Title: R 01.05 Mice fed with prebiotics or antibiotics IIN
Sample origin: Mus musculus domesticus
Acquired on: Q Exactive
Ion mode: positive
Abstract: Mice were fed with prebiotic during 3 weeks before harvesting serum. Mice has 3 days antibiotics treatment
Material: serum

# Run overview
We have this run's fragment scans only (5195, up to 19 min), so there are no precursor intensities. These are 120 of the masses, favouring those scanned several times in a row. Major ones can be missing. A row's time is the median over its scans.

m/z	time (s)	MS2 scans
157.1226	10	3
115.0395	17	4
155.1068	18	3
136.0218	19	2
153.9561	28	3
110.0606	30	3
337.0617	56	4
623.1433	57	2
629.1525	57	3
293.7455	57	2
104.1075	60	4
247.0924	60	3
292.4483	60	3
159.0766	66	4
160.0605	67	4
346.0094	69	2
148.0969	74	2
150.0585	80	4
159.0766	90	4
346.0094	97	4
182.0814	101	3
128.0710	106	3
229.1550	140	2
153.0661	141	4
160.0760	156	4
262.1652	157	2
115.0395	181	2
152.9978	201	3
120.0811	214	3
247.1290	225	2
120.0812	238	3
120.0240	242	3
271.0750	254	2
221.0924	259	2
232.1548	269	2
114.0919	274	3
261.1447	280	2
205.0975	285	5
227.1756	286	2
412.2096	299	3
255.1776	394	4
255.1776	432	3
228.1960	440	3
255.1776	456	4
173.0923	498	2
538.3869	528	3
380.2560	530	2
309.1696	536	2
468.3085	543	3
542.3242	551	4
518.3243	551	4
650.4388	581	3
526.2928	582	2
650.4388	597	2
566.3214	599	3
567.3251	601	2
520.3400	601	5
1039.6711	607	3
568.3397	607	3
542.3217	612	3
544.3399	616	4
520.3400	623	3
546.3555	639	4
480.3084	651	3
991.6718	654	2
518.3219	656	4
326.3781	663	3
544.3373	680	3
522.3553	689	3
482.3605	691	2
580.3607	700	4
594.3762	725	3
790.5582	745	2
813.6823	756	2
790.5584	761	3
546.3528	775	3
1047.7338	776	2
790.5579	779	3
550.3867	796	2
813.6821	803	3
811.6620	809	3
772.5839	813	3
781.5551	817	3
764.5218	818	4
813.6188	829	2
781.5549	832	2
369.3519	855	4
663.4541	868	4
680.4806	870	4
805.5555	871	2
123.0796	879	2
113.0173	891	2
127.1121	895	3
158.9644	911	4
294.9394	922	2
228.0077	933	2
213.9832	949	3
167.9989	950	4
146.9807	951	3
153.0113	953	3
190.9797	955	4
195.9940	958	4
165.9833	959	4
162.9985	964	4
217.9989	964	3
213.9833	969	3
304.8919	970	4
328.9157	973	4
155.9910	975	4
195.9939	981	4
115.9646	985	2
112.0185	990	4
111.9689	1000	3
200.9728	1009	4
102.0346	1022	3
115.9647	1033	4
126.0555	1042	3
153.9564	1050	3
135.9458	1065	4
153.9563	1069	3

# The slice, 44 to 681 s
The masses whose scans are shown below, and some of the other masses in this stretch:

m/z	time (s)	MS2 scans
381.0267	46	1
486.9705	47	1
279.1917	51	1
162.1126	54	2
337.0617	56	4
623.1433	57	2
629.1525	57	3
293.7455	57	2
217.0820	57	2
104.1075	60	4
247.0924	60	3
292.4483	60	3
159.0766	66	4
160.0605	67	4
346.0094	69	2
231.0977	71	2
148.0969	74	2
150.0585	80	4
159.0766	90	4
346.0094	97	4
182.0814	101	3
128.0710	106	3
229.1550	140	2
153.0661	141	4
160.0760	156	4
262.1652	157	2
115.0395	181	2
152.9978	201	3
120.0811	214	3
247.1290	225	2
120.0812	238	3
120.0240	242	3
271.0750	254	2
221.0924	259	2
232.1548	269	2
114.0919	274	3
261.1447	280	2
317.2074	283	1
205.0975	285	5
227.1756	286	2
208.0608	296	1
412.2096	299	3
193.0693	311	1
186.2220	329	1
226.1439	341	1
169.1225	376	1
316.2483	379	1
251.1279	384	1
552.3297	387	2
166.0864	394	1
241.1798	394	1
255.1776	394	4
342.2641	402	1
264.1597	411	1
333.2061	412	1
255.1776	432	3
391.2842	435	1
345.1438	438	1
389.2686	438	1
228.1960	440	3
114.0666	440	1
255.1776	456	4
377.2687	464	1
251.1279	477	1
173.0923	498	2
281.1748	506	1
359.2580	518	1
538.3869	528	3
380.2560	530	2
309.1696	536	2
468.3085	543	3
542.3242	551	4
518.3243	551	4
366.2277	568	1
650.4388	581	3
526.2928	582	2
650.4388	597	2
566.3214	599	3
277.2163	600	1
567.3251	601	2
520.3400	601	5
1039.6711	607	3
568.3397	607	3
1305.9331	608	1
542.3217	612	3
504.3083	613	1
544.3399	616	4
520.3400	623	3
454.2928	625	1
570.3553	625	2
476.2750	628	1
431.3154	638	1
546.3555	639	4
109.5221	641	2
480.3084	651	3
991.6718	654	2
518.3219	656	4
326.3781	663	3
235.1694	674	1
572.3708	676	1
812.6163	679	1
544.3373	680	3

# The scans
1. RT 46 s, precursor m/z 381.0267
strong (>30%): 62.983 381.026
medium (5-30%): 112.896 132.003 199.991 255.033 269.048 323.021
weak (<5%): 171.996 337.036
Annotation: Tentative composition C14H10ClF4N2O4+.

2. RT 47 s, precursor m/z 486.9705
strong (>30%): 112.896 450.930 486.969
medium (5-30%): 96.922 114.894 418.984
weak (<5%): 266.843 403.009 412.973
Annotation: Likely inorganic or metal-containing ion.

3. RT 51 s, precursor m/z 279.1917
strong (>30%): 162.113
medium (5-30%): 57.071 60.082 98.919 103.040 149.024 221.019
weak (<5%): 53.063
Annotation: Formula candidates: C12H27N2O5+ 0.75. Under C12H27N2O5+: assigned ions: 162.113 C7H16NO3+, 103.040 C4H7O3+, 60.082 C3H10N+, 57.071 C4H9+. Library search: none.

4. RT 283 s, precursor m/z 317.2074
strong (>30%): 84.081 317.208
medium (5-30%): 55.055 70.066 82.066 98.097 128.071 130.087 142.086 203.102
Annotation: C15H29N2O5+; most likely C15H28N2O5 as [M+H]+. No structure assigned.
Annotated peaks:
  55.055 C4H7+
  70.066 C4H8N+
  82.066 C5H8N+
  84.081 C5H10N+
  98.097 C6H12N+
  128.071 C6H10NO2+
  130.087 C6H12NO2+
  142.086 C7H12NO2+
  317.208 C15H29N2O5+ (precursor)

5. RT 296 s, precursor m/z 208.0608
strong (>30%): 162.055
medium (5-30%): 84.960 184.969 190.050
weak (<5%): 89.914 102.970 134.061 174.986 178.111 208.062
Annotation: C10H10NO4+; most likely C10H9NO4 as [M+H]+. No structure assigned.
Annotated peaks:
  162.055 C9H8NO2+
  190.050 C10H8NO3+
  208.062 C10H10NO4+ (precursor)

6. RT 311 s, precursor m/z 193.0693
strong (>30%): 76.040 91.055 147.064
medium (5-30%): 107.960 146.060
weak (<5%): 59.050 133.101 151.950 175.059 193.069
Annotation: Mass differences fit CH2O2 to 147.064. Low-mass fragments fit 91.055 C7H7+, 76.040 C2H6NO2+. Often a marker: 91.055 (benzyl or tropylium); isomers are possible. Formula: undetermined. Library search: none.

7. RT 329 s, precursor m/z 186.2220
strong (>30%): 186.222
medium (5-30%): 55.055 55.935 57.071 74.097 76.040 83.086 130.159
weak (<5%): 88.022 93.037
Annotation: Composition C12H28N+; not identified further. A better scan would help confirm this.
Annotated peaks:
  55.055 C4H7+
  57.071 C4H9+
  74.097 C4H12N+
  83.086 C6H11+
  130.159 C8H20N+
  186.222 C12H28N+ (precursor)

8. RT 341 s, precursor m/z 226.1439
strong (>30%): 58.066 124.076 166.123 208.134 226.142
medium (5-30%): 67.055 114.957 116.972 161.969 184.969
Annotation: C12H20NO3+; most likely C12H19NO3 as [M+H]+. No structure assigned.
Annotated peaks:
  58.066 C3H8N+
  67.055 C5H7+
  124.076 C7H10NO+
  166.123 C10H16NO+
  208.134 C12H18NO2+
  226.142 C12H20NO3+ (precursor)

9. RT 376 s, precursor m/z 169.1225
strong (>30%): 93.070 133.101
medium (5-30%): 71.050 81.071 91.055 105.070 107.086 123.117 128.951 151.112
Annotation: C10H17O2+; most likely C10H16O2 as [M+H]+. No structure assigned.
Annotated peaks:
  71.050 C4H7O+
  81.071 C6H9+
  91.055 C7H7+
  93.070 C7H9+
  105.070 C8H9+
  107.086 C8H11+
  123.117 C9H15+
  133.101 C10H13+
  151.112 C10H15O+

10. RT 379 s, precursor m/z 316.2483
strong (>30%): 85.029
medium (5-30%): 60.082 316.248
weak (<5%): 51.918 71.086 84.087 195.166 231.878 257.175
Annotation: Level 3: CAR 10:0 | C17H33NO4 | [M+H]+.
Annotated peaks:
  60.082 C3H10N+
  85.029 C4H5O2+
  316.248 C17H34NO4+ (precursor)

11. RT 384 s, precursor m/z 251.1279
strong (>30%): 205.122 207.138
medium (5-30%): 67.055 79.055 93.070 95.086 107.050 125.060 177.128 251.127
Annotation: Composition C14H19O4+; not identified further.
Annotated peaks:
  67.055 C5H7+
  79.055 C6H7+
  93.070 C7H9+
  95.086 C7H11+
  107.050 C7H7O+
  125.060 C7H9O2+
  177.128 C12H17O+
  207.138 C13H19O2+
  251.127 C14H19O4+ (precursor)

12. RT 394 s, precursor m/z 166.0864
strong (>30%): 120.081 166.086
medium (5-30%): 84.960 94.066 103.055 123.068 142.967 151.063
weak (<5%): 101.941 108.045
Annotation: Composition C9H12NO2+; not identified further.
Annotated peaks:
  94.066 C6H8N+
  103.055 C8H7+
  108.045 C6H6NO+
  120.081 C8H10N+
  123.068 C7H9NO+•
  151.063 C8H9NO2+•
  166.086 C9H12NO2+ (precursor)

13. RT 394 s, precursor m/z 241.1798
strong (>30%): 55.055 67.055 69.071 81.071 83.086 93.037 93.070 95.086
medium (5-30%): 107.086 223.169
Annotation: Composition C14H25O3+; not identified further.
Annotated peaks:
  55.055 C4H7+
  67.055 C5H7+
  69.071 C5H9+
  81.071 C6H9+
  83.086 C6H11+
  93.070 C7H9+
  95.086 C7H11+
  107.086 C8H11+

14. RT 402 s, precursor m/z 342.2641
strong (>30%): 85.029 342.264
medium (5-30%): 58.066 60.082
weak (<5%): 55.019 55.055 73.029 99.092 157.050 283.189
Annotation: Composition C19H36NO4+; not identified further. Likely class: Fatty Acyls.
Annotated peaks:
  58.066 C3H8N+
  60.082 C3H10N+
  85.029 C4H5O2+
  342.264 C19H36NO4+ (precursor)

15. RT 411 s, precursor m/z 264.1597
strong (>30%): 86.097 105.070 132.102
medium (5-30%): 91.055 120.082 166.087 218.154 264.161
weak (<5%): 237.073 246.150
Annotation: C15H22NO3+; most likely C15H21NO3 as [M+H]+. No structure assigned.
Annotated peaks:
  86.097 C5H12N+
  91.055 C7H7+
  105.070 C8H9+
  120.082 C8H10N+
  132.102 C6H14NO2+
  166.087 C9H12NO2+
  246.150 C15H20NO2+
  264.161 C15H22NO3+ (precursor)

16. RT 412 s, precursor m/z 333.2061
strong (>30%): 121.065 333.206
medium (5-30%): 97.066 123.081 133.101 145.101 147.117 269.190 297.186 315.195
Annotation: Composition C20H29O4+; not identified further.
Annotated peaks:
  97.066 C6H9O+
  121.065 C8H9O+
  123.081 C8H11O+
  133.101 C10H13+
  145.101 C11H13+
  147.117 C11H15+
  269.190 C19H25O+
  297.186 C20H25O2+
  333.206 C20H29O4+ (precursor)

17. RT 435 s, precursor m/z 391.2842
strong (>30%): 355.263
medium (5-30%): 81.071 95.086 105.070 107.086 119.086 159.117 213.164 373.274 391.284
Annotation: Putatively cholic acid (C24H40O5, [M+H-H2O]+): CC(CCC(=O)O)C1CCC2C3C(O)CC4CC(O)CCC4(C)C3CC(O)C12C Isomers are not excluded.
Annotated peaks:
  81.071 C6H9+
  95.086 C7H11+
  105.070 C8H9+
  107.086 C8H11+
  119.086 C9H11+
  159.117 C12H15+
  213.164 C16H21+
  373.274 C24H37O3+
  391.284 C24H39O4+ (precursor)

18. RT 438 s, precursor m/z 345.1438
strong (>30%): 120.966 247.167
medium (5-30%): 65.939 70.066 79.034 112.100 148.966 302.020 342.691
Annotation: C14H27NaO6P+; most likely C14H27O6P as [M+Na]+. No structure assigned. Much of the strong signal is not assigned to this ion.

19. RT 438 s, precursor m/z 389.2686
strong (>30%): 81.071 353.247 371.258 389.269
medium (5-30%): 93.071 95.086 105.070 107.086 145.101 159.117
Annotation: Composition C24H37O4+; not identified further.
Annotated peaks:
  81.071 C6H9+
  93.071 C7H9+
  95.086 C7H11+
  105.070 C8H9+
  107.086 C8H11+
  145.101 C11H13+
  159.117 C12H15+
  389.269 C24H37O4+ (precursor)

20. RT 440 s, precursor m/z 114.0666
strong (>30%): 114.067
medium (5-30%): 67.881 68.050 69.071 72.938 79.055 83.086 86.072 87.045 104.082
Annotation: Composition C4H8N3O+; not identified further.

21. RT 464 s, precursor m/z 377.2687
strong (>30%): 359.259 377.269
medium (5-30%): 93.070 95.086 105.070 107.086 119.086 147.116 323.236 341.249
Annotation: Level 3: related to the [M+H]+ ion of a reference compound, COC(=O)CCC(C)C1CCC2C3CC(=O)C4CC(O)CCC4(C)C3CCC12C, with -C2H4 (-28.0313 Da). (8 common, 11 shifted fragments) Likely C23H36O4, observed as [M+H]+. The scaffold is a hypothesis.
Annotated peaks:
  93.070 C7H9+
  95.086 C7H11+
  105.070 C8H9+
  107.086 C8H11+
  119.086 C9H11+
  341.249 C23H33O2+
  359.259 C23H35O3+
  377.269 C23H37O4+ (precursor)

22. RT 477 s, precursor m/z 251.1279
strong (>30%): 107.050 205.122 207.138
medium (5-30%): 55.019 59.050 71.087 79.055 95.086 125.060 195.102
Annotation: Composition C14H19O4+; not identified further.
Annotated peaks:
  55.019 C3H3O+
  59.050 C3H7O+
  71.087 C5H11+
  79.055 C6H7+
  95.086 C7H11+
  107.050 C7H7O+
  125.060 C7H9O2+
  195.102 C11H15O3+
  205.122 C13H17O2+
  207.138 C13H19O2+

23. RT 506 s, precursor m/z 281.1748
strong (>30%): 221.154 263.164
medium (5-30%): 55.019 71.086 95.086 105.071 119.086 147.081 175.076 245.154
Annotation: Composition C16H25O4+; not identified further.
Annotated peaks:
  55.019 C3H3O+
  71.086 C5H11+
  95.086 C7H11+
  105.071 C8H9+
  119.086 C9H11+
  147.081 C10H11O+
  245.154 C16H21O2+
  263.164 C16H23O3+

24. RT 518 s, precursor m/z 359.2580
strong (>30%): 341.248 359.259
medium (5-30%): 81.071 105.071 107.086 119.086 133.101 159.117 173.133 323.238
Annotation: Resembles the [M+H-H2O]+ spectrum of Deoxycholic acid (CC(CCC(=O)O)C1CCC2C3CCC4CC(O)CCC4(C)C3CC(O)C12C, m/z 375.2894); the precursor differs by -CH4. 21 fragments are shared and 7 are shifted. That gives C23H35O3+. The scaffold is a hypothesis.
Annotated peaks:
  81.071 C6H9+
  105.071 C8H9+
  107.086 C8H11+
  119.086 C9H11+
  133.101 C10H13+
  159.117 C12H15+
  173.133 C13H17+
  323.238 C23H31O+
  341.248 C23H33O2+
  359.259 C23H35O3+ (precursor)

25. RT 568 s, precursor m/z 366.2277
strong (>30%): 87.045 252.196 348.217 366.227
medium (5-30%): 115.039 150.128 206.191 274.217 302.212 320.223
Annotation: Composition C20H32NO5+; not identified further.
Annotated peaks:
  87.045 C4H7O2+
  115.039 C5H7O3+
  150.128 C10H16N+
  206.191 C14H24N+
  252.196 C15H26NO2+
  274.217 C18H28NO+
  302.212 C19H28NO2+
  320.223 C19H30NO3+
  348.217 C20H30NO4+
  366.227 C20H32NO5+ (precursor)

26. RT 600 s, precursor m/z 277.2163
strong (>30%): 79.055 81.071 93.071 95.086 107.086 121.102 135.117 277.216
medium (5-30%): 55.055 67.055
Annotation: Composition C18H29O2+; not identified further.
Annotated peaks:
  55.055 C4H7+
  67.055 C5H7+
  79.055 C6H7+
  81.071 C6H9+
  93.071 C7H9+
  95.086 C7H11+
  107.086 C8H11+
  121.102 C9H13+
  135.117 C10H15+
  277.216 C18H29O2+ (precursor)

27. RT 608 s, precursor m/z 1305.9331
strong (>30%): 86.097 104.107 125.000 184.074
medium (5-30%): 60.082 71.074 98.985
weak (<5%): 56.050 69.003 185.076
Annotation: Low-mass fragments fit 104.107 C5H14NO+, 86.097 C5H12N+, 60.082 C3H10N+. Often a marker: 104.107 (choline); isomers are possible. Formula: undetermined. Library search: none.

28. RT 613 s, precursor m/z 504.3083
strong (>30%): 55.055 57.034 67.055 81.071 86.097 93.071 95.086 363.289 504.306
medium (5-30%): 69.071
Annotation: Level 3: LPE 20:3 | C25H46NO7P | [M+H]+.
Annotated peaks:
  55.055 C4H7+
  57.034 C3H5O+
  67.055 C5H7+
  69.071 C5H9+
  81.071 C6H9+
  93.071 C7H9+
  95.086 C7H11+
  504.306 C25H47NO7P+ (precursor)

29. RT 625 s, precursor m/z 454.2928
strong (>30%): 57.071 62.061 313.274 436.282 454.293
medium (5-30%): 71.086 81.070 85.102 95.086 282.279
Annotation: lysophosphatidylethanolamine; LPE 16:0; C21H44NO7P; [M+H]+. The spectrum gives chain length, not branching or attachment site.
Annotated peaks:
  57.071 C4H9+
  62.061 C2H8NO+
  71.086 C5H11+
  81.070 C6H9+
  85.102 C6H13+
  95.086 C7H11+
  436.282 C21H43NO6P+
  454.293 C21H45NO7P+ (precursor)

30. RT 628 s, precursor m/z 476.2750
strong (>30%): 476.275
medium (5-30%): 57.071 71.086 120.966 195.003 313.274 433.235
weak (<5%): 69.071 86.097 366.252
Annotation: Elutes with scan 29, and the two masses fit one molecule, C21H44NO7P, as [M+H]+ there and [M+Na]+ here. C21H44NO7P, [M+Na]+: LPE 16:0 or an isomer (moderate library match). Branching and the place of the chain on the backbone are not determined.
Annotated peaks:
  57.071 C4H9+
  69.071 C5H9+
  71.086 C5H11+
  195.003 C3H9NaO6P+
  313.274 C19H37O3+
  433.235 C19H39NaO7P+
  476.275 C21H44NNaO7P+ (precursor)

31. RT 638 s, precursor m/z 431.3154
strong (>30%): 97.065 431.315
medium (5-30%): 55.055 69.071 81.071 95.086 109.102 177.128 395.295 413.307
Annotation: Formula only (level 4): ion C27H43O4+; adduct uncertain.
Annotated peaks:
  55.055 C4H7+
  69.071 C5H9+
  81.071 C6H9+
  95.086 C7H11+
  97.065 C6H9O+
  109.102 C8H13+
  177.128 C12H17O+
  395.295 C27H39O2+
  413.307 C27H41O3+
  431.315 C27H43O4+ (precursor)

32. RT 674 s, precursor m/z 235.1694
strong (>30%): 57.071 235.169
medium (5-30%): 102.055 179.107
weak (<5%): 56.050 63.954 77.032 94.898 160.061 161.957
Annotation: C15H23O2+; most likely C15H22O2 as [M+H]+. No structure assigned.
Chance of each structure for C15H22O2 [M+H]+:
  3,5-Ditert-butyl-4-hydroxybenzaldehyde, CC(C)(C)c1cc(C=O)cc(C(C)(C)C)c1O: 48%
  3,5-Di-tert-butylsalicylaldehyde, CC(C)(C)c1cc(C=O)c(O)c(C(C)(C)C)c1: 8%
  2-methylpropyl 4-tert-butylbenzoate, CC(C)COC(=O)c1ccc(C(C)(C)C)cc1: 3%
  not listed: 41%
Annotated peaks:
  57.071 C4H9+
  179.107 C11H15O2+
  235.169 C15H23O2+ (precursor)

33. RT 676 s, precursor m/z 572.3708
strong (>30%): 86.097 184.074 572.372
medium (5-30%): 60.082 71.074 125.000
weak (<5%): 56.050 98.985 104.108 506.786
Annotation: Lipid: LPC 22:4 (C30H54NO7P, [M+H]+).
Annotated peaks:
  60.082 C3H10N+
  86.097 C5H12N+
  98.985 H4O4P+
  104.108 C5H14NO+
  125.000 C2H6O4P+
  184.074 C5H15NO4P+
  572.372 C30H55NO7P+ (precursor)

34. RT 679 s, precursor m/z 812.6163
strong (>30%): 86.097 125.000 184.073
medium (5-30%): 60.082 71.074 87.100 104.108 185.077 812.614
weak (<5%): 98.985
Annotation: [M+H]+ of PC 38:3, C46H86NO8P (rule-based lipid annotation).
Annotated peaks:
  60.082 C3H10N+
  86.097 C5H12N+
  104.108 C5H14NO+
  125.000 C2H6O4P+
  184.073 C5H15NO4P+
  812.614 C46H87NO8P+ (precursor)

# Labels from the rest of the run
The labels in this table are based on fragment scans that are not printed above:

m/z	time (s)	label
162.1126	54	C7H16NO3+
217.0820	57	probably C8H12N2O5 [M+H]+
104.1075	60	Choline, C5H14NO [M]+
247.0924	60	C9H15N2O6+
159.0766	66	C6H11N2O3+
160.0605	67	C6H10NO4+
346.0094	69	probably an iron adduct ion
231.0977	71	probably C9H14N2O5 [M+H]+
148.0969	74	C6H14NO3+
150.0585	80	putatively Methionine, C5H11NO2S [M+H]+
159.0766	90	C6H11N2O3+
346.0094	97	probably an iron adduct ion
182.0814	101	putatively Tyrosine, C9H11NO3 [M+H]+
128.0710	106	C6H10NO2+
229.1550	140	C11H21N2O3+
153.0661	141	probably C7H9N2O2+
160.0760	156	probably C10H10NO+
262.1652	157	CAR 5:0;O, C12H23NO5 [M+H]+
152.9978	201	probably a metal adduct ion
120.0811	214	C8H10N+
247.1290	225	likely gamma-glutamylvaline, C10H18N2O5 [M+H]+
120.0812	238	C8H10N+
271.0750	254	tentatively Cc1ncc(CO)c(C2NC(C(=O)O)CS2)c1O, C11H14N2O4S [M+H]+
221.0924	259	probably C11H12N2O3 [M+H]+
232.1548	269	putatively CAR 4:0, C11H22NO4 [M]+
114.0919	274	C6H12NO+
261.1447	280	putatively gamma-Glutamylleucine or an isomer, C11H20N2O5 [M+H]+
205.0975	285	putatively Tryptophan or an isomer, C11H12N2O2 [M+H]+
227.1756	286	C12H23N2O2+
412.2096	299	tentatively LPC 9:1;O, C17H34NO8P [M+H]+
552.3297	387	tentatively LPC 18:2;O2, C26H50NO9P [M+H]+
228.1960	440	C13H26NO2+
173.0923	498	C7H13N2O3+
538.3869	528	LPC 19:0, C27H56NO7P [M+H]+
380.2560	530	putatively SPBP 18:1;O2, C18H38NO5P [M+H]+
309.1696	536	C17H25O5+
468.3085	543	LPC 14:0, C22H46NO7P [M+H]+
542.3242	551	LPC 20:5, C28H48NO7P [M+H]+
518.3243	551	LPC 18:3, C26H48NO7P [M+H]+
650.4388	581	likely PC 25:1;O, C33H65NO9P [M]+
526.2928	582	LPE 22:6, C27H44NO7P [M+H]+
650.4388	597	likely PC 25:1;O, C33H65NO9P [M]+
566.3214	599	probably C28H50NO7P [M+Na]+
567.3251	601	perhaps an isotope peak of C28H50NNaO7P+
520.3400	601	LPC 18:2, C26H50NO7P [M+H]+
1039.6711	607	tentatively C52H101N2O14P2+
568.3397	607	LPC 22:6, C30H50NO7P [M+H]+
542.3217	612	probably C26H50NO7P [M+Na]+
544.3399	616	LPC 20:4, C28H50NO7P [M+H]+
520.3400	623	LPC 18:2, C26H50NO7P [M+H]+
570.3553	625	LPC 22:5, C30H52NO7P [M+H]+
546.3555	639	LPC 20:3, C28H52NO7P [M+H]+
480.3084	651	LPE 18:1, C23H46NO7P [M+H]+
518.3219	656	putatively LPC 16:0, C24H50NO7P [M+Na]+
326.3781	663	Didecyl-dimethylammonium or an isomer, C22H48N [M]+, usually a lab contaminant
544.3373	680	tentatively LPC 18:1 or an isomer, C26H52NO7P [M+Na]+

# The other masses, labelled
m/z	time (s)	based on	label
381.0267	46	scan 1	tentatively C14H10ClF4N2O4+
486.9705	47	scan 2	probably an inorganic or metal-containing ion
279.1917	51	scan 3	unknown
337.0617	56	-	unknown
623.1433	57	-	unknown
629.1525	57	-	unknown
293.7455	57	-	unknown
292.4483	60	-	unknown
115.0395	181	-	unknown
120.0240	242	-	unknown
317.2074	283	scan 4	probably C15H28N2O5 [M+H]+
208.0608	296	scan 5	probably C10H9NO4 [M+H]+
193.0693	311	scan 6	unknown
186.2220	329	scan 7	probably C12H28N+
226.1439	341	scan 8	probably C12H19NO3 [M+H]+
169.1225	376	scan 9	probably C10H16O2 [M+H]+
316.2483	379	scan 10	CAR 10:0, C17H33NO4 [M+H]+
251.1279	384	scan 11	C14H19O4+
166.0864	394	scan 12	C9H12NO2+
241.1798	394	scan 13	C14H25O3+
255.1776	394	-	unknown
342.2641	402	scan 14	C19H36NO4+
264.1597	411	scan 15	probably C15H21NO3 [M+H]+
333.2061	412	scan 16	C20H29O4+
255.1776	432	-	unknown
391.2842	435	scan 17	putatively cholic acid, C24H40O5 [M+H-H2O]+
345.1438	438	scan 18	probably C14H27O6P [M+Na]+ (the spectrum may be mixed)
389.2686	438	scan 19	C24H37O4+
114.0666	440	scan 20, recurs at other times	probably C4H8N3O+ (perhaps background, or a peak's tail)
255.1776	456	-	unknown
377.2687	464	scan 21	probably C23H36O4 [M+H]+
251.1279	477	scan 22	C14H19O4+
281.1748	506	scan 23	C16H25O4+
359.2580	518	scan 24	C23H35O3+
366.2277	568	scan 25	C20H32NO5+
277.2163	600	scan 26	C18H29O2+
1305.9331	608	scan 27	unknown
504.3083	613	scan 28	LPE 20:3, C25H46NO7P [M+H]+
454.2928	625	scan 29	LPE 16:0, C21H44NO7P [M+H]+
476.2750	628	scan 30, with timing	probably [M+Na]+ of the molecule that gives 454.2928 (LPE 16:0)
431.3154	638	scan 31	C27H43O4+
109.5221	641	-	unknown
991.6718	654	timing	probably [2M+H]+ of the molecule that gives 518.3219 (putatively LPC 16:0)
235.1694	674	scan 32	probably C15H22O2 [M+H]+
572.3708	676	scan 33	LPC 22:4, C30H54NO7P [M+H]+
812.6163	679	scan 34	PC 38:3, C46H86NO8P [M+H]+

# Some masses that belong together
- At 625 s, 2 masses probably come from one molecule, LPE 16:0 (C21H44NO7P): 454.2928 [M+H]+ and 476.2750 [M+Na]+.
- At 656 s, 2 masses probably come from one molecule, putatively LPC 16:0 (C24H50NO7P): 518.3219 [M+Na]+ and 991.6718 [2M+H]+.